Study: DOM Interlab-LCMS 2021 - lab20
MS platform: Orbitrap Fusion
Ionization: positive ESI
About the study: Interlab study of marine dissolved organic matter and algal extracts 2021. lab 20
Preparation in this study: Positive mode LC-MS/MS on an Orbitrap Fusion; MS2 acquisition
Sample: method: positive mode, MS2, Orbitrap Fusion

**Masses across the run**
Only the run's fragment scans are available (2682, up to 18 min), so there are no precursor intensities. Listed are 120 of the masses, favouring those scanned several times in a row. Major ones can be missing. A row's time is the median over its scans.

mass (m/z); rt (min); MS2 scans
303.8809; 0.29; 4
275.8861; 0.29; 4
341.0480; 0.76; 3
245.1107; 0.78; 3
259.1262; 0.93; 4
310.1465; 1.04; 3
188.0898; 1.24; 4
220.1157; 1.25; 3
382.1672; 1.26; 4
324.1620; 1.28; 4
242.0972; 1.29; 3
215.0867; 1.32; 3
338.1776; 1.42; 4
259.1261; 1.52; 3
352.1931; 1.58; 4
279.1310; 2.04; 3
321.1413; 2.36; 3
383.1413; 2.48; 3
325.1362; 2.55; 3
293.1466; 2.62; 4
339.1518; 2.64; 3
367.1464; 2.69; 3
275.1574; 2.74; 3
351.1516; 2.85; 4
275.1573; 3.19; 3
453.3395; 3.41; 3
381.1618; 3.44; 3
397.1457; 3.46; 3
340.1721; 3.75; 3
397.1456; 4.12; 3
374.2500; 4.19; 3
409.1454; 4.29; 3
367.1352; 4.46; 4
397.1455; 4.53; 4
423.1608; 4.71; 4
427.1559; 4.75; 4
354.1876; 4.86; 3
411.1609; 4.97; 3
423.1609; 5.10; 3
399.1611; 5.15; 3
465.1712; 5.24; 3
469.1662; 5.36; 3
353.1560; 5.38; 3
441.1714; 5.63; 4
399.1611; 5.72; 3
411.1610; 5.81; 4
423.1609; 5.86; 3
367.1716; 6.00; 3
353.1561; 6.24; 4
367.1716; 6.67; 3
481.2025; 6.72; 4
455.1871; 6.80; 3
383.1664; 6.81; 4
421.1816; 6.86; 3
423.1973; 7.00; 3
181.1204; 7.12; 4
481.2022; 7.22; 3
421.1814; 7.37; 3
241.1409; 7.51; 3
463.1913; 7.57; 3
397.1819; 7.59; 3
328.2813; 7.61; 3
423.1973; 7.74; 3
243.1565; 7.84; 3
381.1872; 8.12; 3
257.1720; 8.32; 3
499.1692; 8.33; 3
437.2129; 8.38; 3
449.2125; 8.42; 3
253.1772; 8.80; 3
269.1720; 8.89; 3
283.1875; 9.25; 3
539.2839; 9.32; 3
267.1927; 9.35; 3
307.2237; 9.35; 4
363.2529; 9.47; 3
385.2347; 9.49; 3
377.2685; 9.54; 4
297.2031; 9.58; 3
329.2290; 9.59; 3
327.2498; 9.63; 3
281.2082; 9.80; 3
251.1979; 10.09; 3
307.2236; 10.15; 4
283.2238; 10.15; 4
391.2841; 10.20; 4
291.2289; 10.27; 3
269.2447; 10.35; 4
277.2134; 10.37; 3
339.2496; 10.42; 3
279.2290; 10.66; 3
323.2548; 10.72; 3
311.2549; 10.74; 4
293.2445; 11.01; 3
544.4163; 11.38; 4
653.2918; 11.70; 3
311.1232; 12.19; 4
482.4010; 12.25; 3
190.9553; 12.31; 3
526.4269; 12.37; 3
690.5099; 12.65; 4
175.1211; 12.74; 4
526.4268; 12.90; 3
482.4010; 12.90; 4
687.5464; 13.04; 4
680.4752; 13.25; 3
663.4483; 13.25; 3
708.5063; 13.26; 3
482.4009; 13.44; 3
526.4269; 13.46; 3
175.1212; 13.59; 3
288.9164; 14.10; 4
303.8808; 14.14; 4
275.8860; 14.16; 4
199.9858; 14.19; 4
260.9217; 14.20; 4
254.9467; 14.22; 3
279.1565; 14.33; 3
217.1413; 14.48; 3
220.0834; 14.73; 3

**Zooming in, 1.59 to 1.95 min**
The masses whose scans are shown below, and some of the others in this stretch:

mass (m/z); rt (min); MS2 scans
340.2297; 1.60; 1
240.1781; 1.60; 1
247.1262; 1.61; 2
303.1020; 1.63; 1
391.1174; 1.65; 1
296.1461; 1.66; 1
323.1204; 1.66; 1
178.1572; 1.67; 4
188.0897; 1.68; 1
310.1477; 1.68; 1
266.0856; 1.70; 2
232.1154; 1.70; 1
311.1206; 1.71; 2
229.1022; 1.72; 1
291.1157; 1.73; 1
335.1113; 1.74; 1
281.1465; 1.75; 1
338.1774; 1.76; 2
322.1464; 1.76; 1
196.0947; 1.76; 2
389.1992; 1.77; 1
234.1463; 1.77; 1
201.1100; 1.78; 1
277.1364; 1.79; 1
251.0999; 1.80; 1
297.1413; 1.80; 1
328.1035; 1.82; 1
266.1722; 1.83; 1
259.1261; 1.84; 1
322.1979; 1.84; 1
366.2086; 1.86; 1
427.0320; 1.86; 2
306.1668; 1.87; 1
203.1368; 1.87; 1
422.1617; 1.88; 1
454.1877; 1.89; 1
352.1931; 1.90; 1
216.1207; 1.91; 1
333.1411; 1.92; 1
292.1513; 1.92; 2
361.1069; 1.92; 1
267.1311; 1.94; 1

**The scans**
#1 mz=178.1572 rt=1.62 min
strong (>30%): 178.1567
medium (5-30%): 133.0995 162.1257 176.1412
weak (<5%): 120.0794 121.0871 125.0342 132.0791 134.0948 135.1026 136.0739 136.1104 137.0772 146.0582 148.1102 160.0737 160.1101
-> C12H20N+; most likely C12H19N as [M+H]+. No structure assigned. Estimated probability 0.97. Likely class: Benzene and substituted derivatives.
Possible structures for C12H19N [M+H]+ (probability):
0.30 2,6-Diisopropylaniline, CC(C)c1cccc(C(C)C)c1N
0.70 not listed
Peak formulas, by exact mass:
120.0794 C8H10N+ loss of C4H10
121.0871 C8H11N+•
133.0995 C10H13+ loss of C2H7N
134.0948 C9H12N+ loss of C3H8
136.1104 C9H14N+ loss of C3H6
148.1102 C10H14N+ loss of C2H6
162.1257 C11H16N+ loss of CH4
178.1567 C12H20N+ precursor

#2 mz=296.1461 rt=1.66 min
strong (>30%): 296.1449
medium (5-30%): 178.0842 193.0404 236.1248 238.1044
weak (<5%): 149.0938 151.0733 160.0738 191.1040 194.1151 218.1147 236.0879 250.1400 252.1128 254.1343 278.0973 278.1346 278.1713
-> The ion is C15H22NO5+. Estimated probability 0.99.
Peak formulas, by exact mass:
149.0938 C10H13O+ loss of C5H9NO4
151.0733 C9H11O2+ loss of C6H11NO3
160.0738 C10H10NO+ loss of C5H12O4
178.0842 C10H12NO2+ loss of C5H10O3
191.1040 C12H15O2+ loss of C3H7NO3
194.1151 C11H16NO2+ loss of C4H6O3
218.1147 C13H16NO2+ loss of C2H6O3
236.1248 C13H18NO3+ loss of C2H4O2
238.1044 C12H16NO4+ loss of C3H6O
250.1400 C14H20NO3+ loss of CH2O2
278.1346 C15H20NO4+ loss of H2O
296.1449 C15H22NO5+ precursor

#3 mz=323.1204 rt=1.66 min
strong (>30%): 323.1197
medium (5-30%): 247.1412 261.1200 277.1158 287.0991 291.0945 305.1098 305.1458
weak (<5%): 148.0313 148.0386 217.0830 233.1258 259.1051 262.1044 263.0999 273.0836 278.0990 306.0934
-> The ion is C15H19N2O6+. Estimated probability 1.00.
Peak formulas, by exact mass:
217.0830 C13H13O3+ loss of C2H6N2O3
233.1258 C13H17N2O2+ loss of C2H2O4
259.1051 C14H15N2O3+ loss of CH2O2 + H2O
261.1200 C14H17N2O3+ loss of CH2O3
262.1044 C14H16NO4+ loss of CH3NO2
263.0999 C13H15N2O4+ loss of C2H4O2
273.0836 C14H13N2O4+
277.1158 C14H17N2O4+ loss of CH2O2
278.0990 C14H16NO5+ loss of CH3NO
287.0991 C15H15N2O4+ loss of 2 H2O
291.0945 C14H15N2O5+ loss of CH4O
305.1098 C15H17N2O5+ loss of H2O
306.0934 C15H16NO6+ loss of NH3
323.1197 C15H19N2O6+ precursor

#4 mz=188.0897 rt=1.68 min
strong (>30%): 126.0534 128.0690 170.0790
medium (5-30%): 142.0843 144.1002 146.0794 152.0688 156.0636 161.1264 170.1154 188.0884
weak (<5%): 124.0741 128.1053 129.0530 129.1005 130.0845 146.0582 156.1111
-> C8H14NO4+; most likely C8H13NO4 as [M+H]+. No structure assigned. Estimated probability 0.72.
Peak formulas, by exact mass:
126.0534 C6H8NO2+ loss of C2H6O2
128.0690 C6H10NO2+ loss of C2H4O2
129.0530 C6H9O3+ loss of C2H5NO
130.0845 C6H12NO2+ loss of C2H2O2
142.0843 C7H12NO2+ loss of CH2O2
144.1002 C7H14NO2+ loss of CO2
146.0794 C6H12NO3+ loss of C2H2O
152.0688 C8H10NO2+ loss of 2 H2O
156.0636 C7H10NO3+ loss of CH4O
170.0790 C8H12NO3+ loss of H2O
188.0884 C8H14NO4+ precursor

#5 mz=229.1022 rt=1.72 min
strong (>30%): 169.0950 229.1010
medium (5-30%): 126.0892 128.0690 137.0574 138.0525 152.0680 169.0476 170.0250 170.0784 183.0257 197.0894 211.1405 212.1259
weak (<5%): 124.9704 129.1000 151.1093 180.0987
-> Tentative composition C9H18NaO5+. The call may need more than this one scan.

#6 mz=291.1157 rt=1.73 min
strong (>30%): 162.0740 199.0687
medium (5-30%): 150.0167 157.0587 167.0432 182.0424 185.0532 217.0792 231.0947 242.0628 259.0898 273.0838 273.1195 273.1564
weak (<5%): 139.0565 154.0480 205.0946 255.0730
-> C11H19N2O7+; most likely C11H18N2O7 as [M+H]+. No structure assigned. Estimated probability 0.96. Likely class: Carboxylic acids and derivatives.
Peak formulas, by exact mass:
150.0167 C7H4NO3+
154.0480 C7H8NO3+ loss of C4H11NO4
157.0587 C6H9N2O3+ loss of C5H10O4
162.0740 C6H12NO4+ loss of C5H7NO3
182.0424 C8H8NO4+
185.0532 C7H9N2O4+ loss of C4H10O3
199.0687 C8H11N2O4+ loss of C3H8O3
217.0792 C8H13N2O5+ loss of C3H6O2
231.0947 C9H15N2O5+ loss of C2H4O2
242.0628 C10H12NO6+
259.0898 C10H15N2O6+ loss of CH4O

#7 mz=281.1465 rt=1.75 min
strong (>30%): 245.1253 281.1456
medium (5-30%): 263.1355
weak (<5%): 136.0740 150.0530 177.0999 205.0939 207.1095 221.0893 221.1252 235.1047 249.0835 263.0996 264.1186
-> The ion is C14H21N2O4+. Estimated probability 0.99.
Possible structures for C14H20N2O4 [M+H]+ (probability):
0.16 NCCCC(NC(Cc1ccccc1)C(=O)O)C(=O)O
0.09 2,5-bis(propylamino)terephthalic acid, CCCNc1cc(C(=O)O)c(NCCC)cc1C(=O)O
0.75 not listed
Peak formulas, by exact mass:
136.0740 C8H10NO+ loss of C6H11NO3
150.0530 C8H8NO2+ loss of C6H13NO2
207.1095 C11H15N2O2+ loss of C3H6O2
221.0893 C11H13N2O3+ loss of C3H8O
221.1252 C12H17N2O2+ loss of C2H4O2
235.1047 C12H15N2O3+ loss of C2H6O
245.1253 C14H17N2O2+ loss of 2 H2O
263.1355 C14H19N2O3+ loss of H2O
281.1456 C14H21N2O4+ precursor

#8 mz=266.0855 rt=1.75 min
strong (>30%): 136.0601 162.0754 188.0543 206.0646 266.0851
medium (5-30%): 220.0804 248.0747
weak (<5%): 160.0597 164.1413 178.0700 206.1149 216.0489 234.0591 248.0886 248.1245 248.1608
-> C10H12N5O4+; most likely C10H11N5O4 as [M+H]+. No structure assigned. Estimated probability 0.90.
Peak formulas, by exact mass:
136.0601 C5H6N5+ loss of C5H6O4
160.0597 C7H6N5+ loss of C3H6O4
162.0754 C7H8N5+ loss of C3H4O4
178.0700 C7H8N5O+ loss of C3H4O3
188.0543 C8H6N5O+ loss of C2H6O3
206.0646 C8H8N5O2+ loss of C2H4O2
216.0489 C9H6N5O2+
220.0804 C9H10N5O2+ loss of CH2O2
248.0747 C10H10N5O3+ loss of H2O
266.0851 C10H12N5O4+ precursor

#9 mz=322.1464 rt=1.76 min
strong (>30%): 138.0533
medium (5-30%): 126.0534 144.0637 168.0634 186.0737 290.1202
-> C13H24NO8+; most likely C13H23NO8 as [M+H]+. No structure assigned. Estimated probability 0.98.
Peak formulas, by exact mass:
126.0534 C6H8NO2+ loss of C7H16O6
138.0533 C7H8NO2+
144.0637 C6H10NO3+ loss of C7H14O5
168.0634 C8H10NO3+
186.0737 C8H12NO4+ loss of C5H12O4
290.1202 C12H20NO7+ loss of CH4O

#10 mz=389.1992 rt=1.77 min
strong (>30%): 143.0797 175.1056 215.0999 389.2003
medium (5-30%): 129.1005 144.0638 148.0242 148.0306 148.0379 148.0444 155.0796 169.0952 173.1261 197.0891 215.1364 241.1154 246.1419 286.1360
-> C16H29N4O7+; most likely C16H28N4O7 as [M+H]+. No structure assigned. Estimated probability 0.85.
Peak formulas, by exact mass:
129.1005 C6H13N2O+
143.0797 C6H11N2O2+
144.0638 C6H10NO3+
148.0379 C8H6NO2+
155.0796 C7H11N2O2+
169.0952 C8H13N2O2+
173.1261 C8H17N2O2+
175.1056 C7H15N2O3+
197.0891 C9H13N2O3+ loss of C7H16N2O4
215.0999 C9H15N2O4+ loss of C7H14N2O3
215.1364 C10H19N2O3+ loss of C6H10N2O4
241.1154 C11H17N2O4+ loss of C5H12N2O3
246.1419 C10H20N3O4+ loss of C6H9NO3
286.1360 C12H20N3O5+ loss of C4H9NO2
389.2003 C16H29N4O7+ precursor

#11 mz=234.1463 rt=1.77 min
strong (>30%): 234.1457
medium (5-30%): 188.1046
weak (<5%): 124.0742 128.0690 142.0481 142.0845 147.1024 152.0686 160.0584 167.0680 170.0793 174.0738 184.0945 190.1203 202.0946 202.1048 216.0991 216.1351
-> The ion is C14H20NO2+. Estimated probability 0.99.
Peak formulas, by exact mass:
124.0742 C7H10NO+ loss of C7H10O
128.0690 C6H10NO2+ loss of C8H10
142.0845 C7H12NO2+ loss of C7H8
147.1024 C10H13N+•
152.0686 C8H10NO2+ loss of C6H10
188.1046 C12H14NO+ loss of C2H6O
190.1203 C12H16NO+ loss of C2H4O
216.1351 C14H18NO+ loss of H2O
234.1457 C14H20NO2+ precursor

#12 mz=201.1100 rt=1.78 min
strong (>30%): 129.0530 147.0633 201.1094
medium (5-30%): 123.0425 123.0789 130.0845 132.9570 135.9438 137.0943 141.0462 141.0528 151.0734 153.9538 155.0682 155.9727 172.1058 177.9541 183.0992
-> The ion is C10H17O4+. Estimated probability 0.99.
Peak formulas, by exact mass:
123.0425 C7H7O2+
123.0789 C8H11O+ loss of C2H6O3
129.0530 C6H9O3+ loss of C4H8O
137.0943 C9H13O+ loss of CH2O2 + H2O
141.0528 C7H9O3+ loss of C3H8O
147.0633 C6H11O4+ loss of C4H6
151.0734 C9H11O2+
155.0682 C8H11O3+ loss of C2H6O
183.0992 C10H15O3+ loss of H2O
201.1094 C10H17O4+ precursor

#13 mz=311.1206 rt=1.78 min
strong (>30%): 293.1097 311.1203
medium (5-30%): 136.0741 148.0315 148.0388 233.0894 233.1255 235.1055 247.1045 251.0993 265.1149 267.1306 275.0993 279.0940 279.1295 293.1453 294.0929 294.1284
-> The ion is C14H19N2O6+. Estimated probability 1.00.
Peak formulas, by exact mass:
136.0741 C8H10NO+ loss of C6H9NO5
233.0894 C12H13N2O3+ loss of C2H6O3
233.1255 C13H17N2O2+ loss of CH2O4
235.1055 C12H15N2O3+ loss of C2H4O3
247.1045 C13H15N2O3+ loss of CH2O2 + H2O
251.0993 C12H15N2O4+ loss of C2H4O2
265.1149 C13H17N2O4+ loss of CH2O2
267.1306 C13H19N2O4+ loss of CO2
275.0993 C14H15N2O4+ loss of 2 H2O
279.0940 C13H15N2O5+ loss of CH4O
293.1097 C14H17N2O5+ loss of H2O
294.0929 C14H16NO6+ loss of NH3
311.1203 C14H19N2O6+ precursor

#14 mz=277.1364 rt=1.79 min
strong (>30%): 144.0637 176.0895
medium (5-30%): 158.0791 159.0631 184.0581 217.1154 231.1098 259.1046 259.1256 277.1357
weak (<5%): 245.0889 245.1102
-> C11H21N2O6+; most likely C11H20N2O6 as [M+H]+. No structure assigned. Estimated probability 0.97.
Possible structures for C11H20N2O6 [M+H]+ (probability):
0.13 COC(=O)CCC(NC(=O)C(N)C(C)O)C(=O)OC (in silico)
0.87 not listed
Peak formulas, by exact mass:
144.0637 C6H10NO3+ loss of C5H11NO3
158.0791 C7H12NO3+ loss of C4H9NO3
159.0631 C7H11O4+ loss of C4H10N2O2
176.0895 C7H14NO4+ loss of C4H7NO2
184.0581 C8H10NO4+
217.1154 C9H17N2O4+ loss of C2H4O2
259.1256 C11H19N2O5+ loss of H2O
277.1357 C11H21N2O6+ precursor

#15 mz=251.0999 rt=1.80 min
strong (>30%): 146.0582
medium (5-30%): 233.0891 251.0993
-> The ion is C12H15N2O4+. Estimated probability 1.00.
Peak formulas, by exact mass:
146.0582 C9H8NO+ loss of C3H7NO3
233.0891 C12H13N2O3+ loss of H2O
251.0993 C12H15N2O4+ precursor

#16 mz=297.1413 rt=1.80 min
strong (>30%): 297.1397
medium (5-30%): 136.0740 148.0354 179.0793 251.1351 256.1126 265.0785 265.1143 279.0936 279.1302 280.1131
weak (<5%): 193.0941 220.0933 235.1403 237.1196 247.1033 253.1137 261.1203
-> The ion is C14H21N2O5+. Estimated probability 0.95.
Peak formulas, by exact mass:
136.0740 C8H10NO+ loss of C6H11NO4
179.0793 C9H11N2O2+ loss of C5H10O3
193.0941 C10H13N2O2+ loss of C4H8O3
220.0933 C12H14NO3+ loss of C2H7NO2
237.1196 C12H17N2O3+ loss of C2H4O2
251.1351 C13H19N2O3+ loss of CH2O2
261.1203 C14H17N2O3+ loss of 2 H2O
265.1143 C13H17N2O4+ loss of CH4O
279.1302 C14H19N2O4+ loss of H2O
297.1397 C14H21N2O5+ precursor

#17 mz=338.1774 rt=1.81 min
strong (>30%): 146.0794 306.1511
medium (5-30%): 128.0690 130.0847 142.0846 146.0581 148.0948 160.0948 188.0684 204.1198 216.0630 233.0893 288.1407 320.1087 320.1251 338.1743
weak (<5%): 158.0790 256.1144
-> The ion is C14H28NO8+. Estimated probability 0.97.
Peak formulas, by exact mass:
128.0690 C6H10NO2+
130.0847 C6H12NO2+
142.0846 C7H12NO2+ loss of C7H16O6
146.0581 C9H8NO+
146.0794 C6H12NO3+ loss of C8H16O5
148.0948 C6H14NO3+ loss of C8H14O5
158.0790 C7H12NO3+ loss of C7H16O5
160.0948 C7H14NO3+ loss of C7H14O5
204.1198 C9H18NO4+ loss of C5H10O4
256.1144 C12H18NO5+
288.1407 C13H22NO6+
306.1511 C13H24NO7+ loss of CH4O
338.1743 C14H28NO8+ precursor

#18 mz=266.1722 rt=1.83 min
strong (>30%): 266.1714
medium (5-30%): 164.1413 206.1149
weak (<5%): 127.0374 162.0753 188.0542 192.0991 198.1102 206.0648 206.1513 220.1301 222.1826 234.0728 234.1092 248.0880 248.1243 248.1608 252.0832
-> The ion is C15H24NO3+. Estimated probability 0.98.
Peak formulas, by exact mass:
127.0374 C6H7O3+ loss of C9H17N
164.1413 C11H18N+ loss of C4H6O3
192.0991 C11H14NO2+ loss of C4H10O
198.1102 C10H16NO3+ loss of C5H8
206.1149 C12H16NO2+ loss of C3H8O
206.1513 C13H20NO+ loss of C2H4O2
220.1301 C13H18NO2+ loss of C2H6O
222.1826 C14H24NO+ loss of CO2
248.1608 C15H22NO2+ loss of H2O
266.1714 C15H24NO3+ precursor

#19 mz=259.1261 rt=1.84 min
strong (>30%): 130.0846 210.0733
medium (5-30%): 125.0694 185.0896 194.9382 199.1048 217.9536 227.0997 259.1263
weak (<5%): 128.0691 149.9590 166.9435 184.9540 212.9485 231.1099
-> C11H19N2O5+; most likely C11H18N2O5 as [M+H]+. No structure assigned. Estimated probability 0.91.
Peak formulas, by exact mass:
125.0694 C6H9N2O+ loss of C5H10O4
130.0846 C6H12NO2+ loss of C5H7NO3
185.0896 C8H13N2O3+ loss of C3H6O2
199.1048 C9H15N2O3+ loss of C2H4O2
210.0733 C10H12NO4+
227.0997 C10H15N2O4+ loss of CH4O
259.1263 C11H19N2O5+ precursor

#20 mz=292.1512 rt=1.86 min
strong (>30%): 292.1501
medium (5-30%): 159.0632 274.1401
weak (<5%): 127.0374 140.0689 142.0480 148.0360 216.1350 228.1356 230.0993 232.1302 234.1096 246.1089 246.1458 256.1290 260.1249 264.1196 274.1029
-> The ion is C16H22NO4+. Estimated probability 0.98.
Peak formulas, by exact mass:
127.0374 C6H7O3+ loss of C10H15NO
140.0689 C7H10NO2+ loss of C9H12O2
142.0480 C6H8NO3+ loss of C10H14O
159.0632 C7H11O4+ loss of C9H11N
216.1350 C14H18NO+ loss of C2H4O3
228.1356 C15H18NO+ loss of CH2O2 + H2O
232.1302 C14H18NO2+ loss of C2H4O2
234.1096 C13H16NO3+ loss of C3H6O
246.1089 C14H16NO3+ loss of C2H6O
246.1458 C15H20NO2+ loss of CH2O2
260.1249 C15H18NO3+ loss of CH4O
264.1196 C14H18NO4+ loss of C2H4
274.1401 C16H20NO3+ loss of H2O
292.1501 C16H22NO4+ precursor

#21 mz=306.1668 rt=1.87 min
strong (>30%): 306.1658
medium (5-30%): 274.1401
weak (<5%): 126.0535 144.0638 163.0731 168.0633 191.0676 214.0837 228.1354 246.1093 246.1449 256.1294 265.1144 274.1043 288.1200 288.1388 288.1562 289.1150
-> C17H24NO4+; most likely C17H23NO4 as [M+H]+. No structure assigned. Estimated probability 0.71.
Possible structures for C17H23NO4 [M+H]+ (probability):
0.27 COC1CC=C2CCN3CCCC4(O)COC(=O)C=C4C23C1
0.04 COC1CC=C2CCN3CCCC4(CO)OC(=O)C=C4C23C1
0.69 not listed
Peak formulas, by exact mass:
126.0535 C6H8NO2+ loss of C11H16O2
144.0638 C6H10NO3+ loss of C11H14O
163.0731 C10H11O2+ loss of C7H13NO2
168.0633 C8H10NO3+ loss of C9H14O
191.0676 C11H11O3+ loss of C6H13NO
228.1354 C15H18NO+ loss of C2H6O3
246.1093 C14H16NO3+ loss of C3H8O
256.1294 C16H18NO2+
274.1401 C16H20NO3+ loss of CH4O
288.1562 C17H22NO3+ loss of H2O
306.1658 C17H24NO4+ precursor

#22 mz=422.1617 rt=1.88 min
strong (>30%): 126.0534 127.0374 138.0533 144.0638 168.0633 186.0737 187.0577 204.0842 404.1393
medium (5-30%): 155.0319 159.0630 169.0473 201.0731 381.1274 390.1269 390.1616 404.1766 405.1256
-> The ion is C17H28NO11+. Estimated probability 1.00. Likely class: Organooxygen compounds.
Peak formulas, by exact mass:
126.0534 C6H8NO2+
127.0374 C6H7O3+
138.0533 C7H8NO2+
144.0638 C6H10NO3+
155.0319 C7H7O4+
159.0630 C7H11O4+
168.0633 C8H10NO3+
169.0473 C8H9O4+
186.0737 C8H12NO4+
187.0577 C8H11O5+
201.0731 C9H13O5+
204.0842 C8H14NO5+

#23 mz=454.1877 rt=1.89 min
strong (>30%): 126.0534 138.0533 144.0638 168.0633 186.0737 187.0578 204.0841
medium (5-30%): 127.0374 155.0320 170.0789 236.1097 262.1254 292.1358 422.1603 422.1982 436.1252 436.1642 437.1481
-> The ion is C18H32NO12+. Estimated probability 1.00.
Peak formulas, by exact mass:
126.0534 C6H8NO2+
127.0374 C6H7O3+
138.0533 C7H8NO2+
144.0638 C6H10NO3+
155.0320 C7H7O4+
168.0633 C8H10NO3+
170.0789 C8H12NO3+
186.0737 C8H12NO4+
187.0578 C8H11O5+
204.0841 C8H14NO5+
236.1097 C9H18NO6+
262.1254 C11H20NO6+ loss of C7H12O6
292.1358 C12H22NO7+ loss of C6H10O5
422.1603 C17H28NO11+ loss of CH4O

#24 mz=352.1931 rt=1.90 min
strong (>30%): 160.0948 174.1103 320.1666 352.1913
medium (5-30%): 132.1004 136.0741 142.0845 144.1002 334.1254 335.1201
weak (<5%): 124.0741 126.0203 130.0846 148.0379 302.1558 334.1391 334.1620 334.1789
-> The ion is C15H30NO8+. Estimated probability 0.98. Likely class: Organooxygen compounds.
Peak formulas, by exact mass:
132.1004 C6H14NO2+
136.0741 C8H10NO+
142.0845 C7H12NO2+
144.1002 C7H14NO2+
148.0379 C8H6NO2+
160.0948 C7H14NO3+ loss of C8H16O5
174.1103 C8H16NO3+ loss of C7H14O5
320.1666 C14H26NO7+ loss of CH4O
352.1913 C15H30NO8+ precursor

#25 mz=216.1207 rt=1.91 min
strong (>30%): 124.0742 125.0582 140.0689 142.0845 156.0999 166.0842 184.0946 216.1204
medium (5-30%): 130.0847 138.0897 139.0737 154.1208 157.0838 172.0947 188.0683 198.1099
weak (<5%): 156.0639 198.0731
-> C10H18NO4+; most likely C10H17NO4 as [M+H]+. No structure assigned. Estimated probability 0.92.
Peak formulas, by exact mass:
124.0742 C7H10NO+ loss of C3H8O3
125.0582 C7H9O2+ loss of C3H9NO2
130.0847 C6H12NO2+ loss of C4H6O2
138.0897 C8H12NO+ loss of C2H6O3
139.0737 C8H11O2+ loss of C2H7NO2
140.0689 C7H10NO2+ loss of C3H8O2
142.0845 C7H12NO2+ loss of C3H6O2
154.1208 C9H16NO+ loss of CH2O3
156.0639 C7H10NO3+ loss of C3H8O
156.0999 C8H14NO2+ loss of C2H4O2
157.0838 C8H13O3+ loss of C2H5NO
166.0842 C9H12NO2+
172.0947 C8H14NO3+ loss of C2H4O
184.0946 C9H14NO3+ loss of CH4O
198.1099 C10H16NO3+ loss of H2O
216.1204 C10H18NO4+ precursor

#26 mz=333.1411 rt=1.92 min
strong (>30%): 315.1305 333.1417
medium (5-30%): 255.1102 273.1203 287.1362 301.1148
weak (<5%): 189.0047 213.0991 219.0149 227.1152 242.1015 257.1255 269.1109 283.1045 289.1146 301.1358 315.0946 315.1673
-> The ion is C17H21N2O5+. Estimated probability 0.99.
Peak formulas, by exact mass:
213.0991 C13H13N2O+ loss of C4H8O4
227.1152 C14H15N2O+ loss of C3H6O4
255.1102 C15H15N2O2+ loss of C2H6O3
257.1255 C15H17N2O2+ loss of C2H4O3
269.1109 C12H17N2O5+ loss of C5H4
273.1203 C15H17N2O3+ loss of C2H4O2
283.1045 C16H15N2O3+
287.1362 C16H19N2O3+ loss of CH2O2
289.1146 C15H17N2O4+ loss of C2H4O
301.1148 C16H17N2O4+ loss of CH4O
315.1305 C17H19N2O4+ loss of H2O
333.1417 C17H21N2O5+ precursor

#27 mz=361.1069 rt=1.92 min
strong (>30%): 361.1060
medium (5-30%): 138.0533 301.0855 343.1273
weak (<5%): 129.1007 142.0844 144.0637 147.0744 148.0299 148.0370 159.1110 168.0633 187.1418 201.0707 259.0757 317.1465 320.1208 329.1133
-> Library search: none. Formula: undetermined. Mass differences fit C2H4O2 to 301.0855. Small ions: 159.1110 C7H15N2O2+, 147.0744 C5H11N2O3+, 144.0637 C6H10NO3+, 142.0844 C7H12NO2+, 138.0533 C7H8NO2+, 129.1007 C6H13N2O+.

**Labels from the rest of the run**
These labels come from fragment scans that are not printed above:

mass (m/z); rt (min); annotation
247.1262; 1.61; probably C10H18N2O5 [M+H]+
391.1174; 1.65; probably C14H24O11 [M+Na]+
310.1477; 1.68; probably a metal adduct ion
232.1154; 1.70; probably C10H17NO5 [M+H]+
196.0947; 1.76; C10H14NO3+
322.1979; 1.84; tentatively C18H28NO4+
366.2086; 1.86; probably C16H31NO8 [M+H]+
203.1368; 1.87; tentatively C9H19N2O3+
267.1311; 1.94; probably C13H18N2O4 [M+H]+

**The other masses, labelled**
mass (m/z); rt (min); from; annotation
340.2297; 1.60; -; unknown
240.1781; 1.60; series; probably an ethoxylated polymer, in a series 44.026 Da apart in neutral mass
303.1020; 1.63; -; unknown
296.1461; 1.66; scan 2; C15H22NO5+
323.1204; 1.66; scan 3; C15H19N2O6+
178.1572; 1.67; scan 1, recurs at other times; probably C12H19N [M+H]+ (perhaps background, or a peak's tail)
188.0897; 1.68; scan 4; probably C8H13NO4 [M+H]+
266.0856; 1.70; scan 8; probably C10H11N5O4 [M+H]+
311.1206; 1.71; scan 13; C14H19N2O6+
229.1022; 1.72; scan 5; tentatively C9H18NaO5+
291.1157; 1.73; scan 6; probably C11H18N2O7 [M+H]+
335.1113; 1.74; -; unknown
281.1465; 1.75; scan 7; C14H21N2O4+
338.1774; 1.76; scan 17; C14H28NO8+
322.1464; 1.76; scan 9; probably C13H23NO8 [M+H]+
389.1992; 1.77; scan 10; probably C16H28N4O7 [M+H]+
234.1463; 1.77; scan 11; C14H20NO2+
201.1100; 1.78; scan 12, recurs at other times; C10H17O4+ (perhaps background, or a peak's tail)
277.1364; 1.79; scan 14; probably C11H20N2O6 [M+H]+
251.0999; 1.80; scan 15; C12H15N2O4+
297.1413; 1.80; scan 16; C14H21N2O5+
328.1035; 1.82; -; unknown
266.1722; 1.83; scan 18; C15H24NO3+
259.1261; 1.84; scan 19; probably C11H18N2O5 [M+H]+
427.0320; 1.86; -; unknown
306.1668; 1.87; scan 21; probably C17H23NO4 [M+H]+
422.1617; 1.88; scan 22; C17H28NO11+
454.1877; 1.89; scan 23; C18H32NO12+
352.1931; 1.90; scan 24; C15H30NO8+
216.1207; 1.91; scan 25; probably C10H17NO4 [M+H]+
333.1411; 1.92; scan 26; C17H21N2O5+
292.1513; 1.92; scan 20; C16H22NO4+
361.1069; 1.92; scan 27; unknown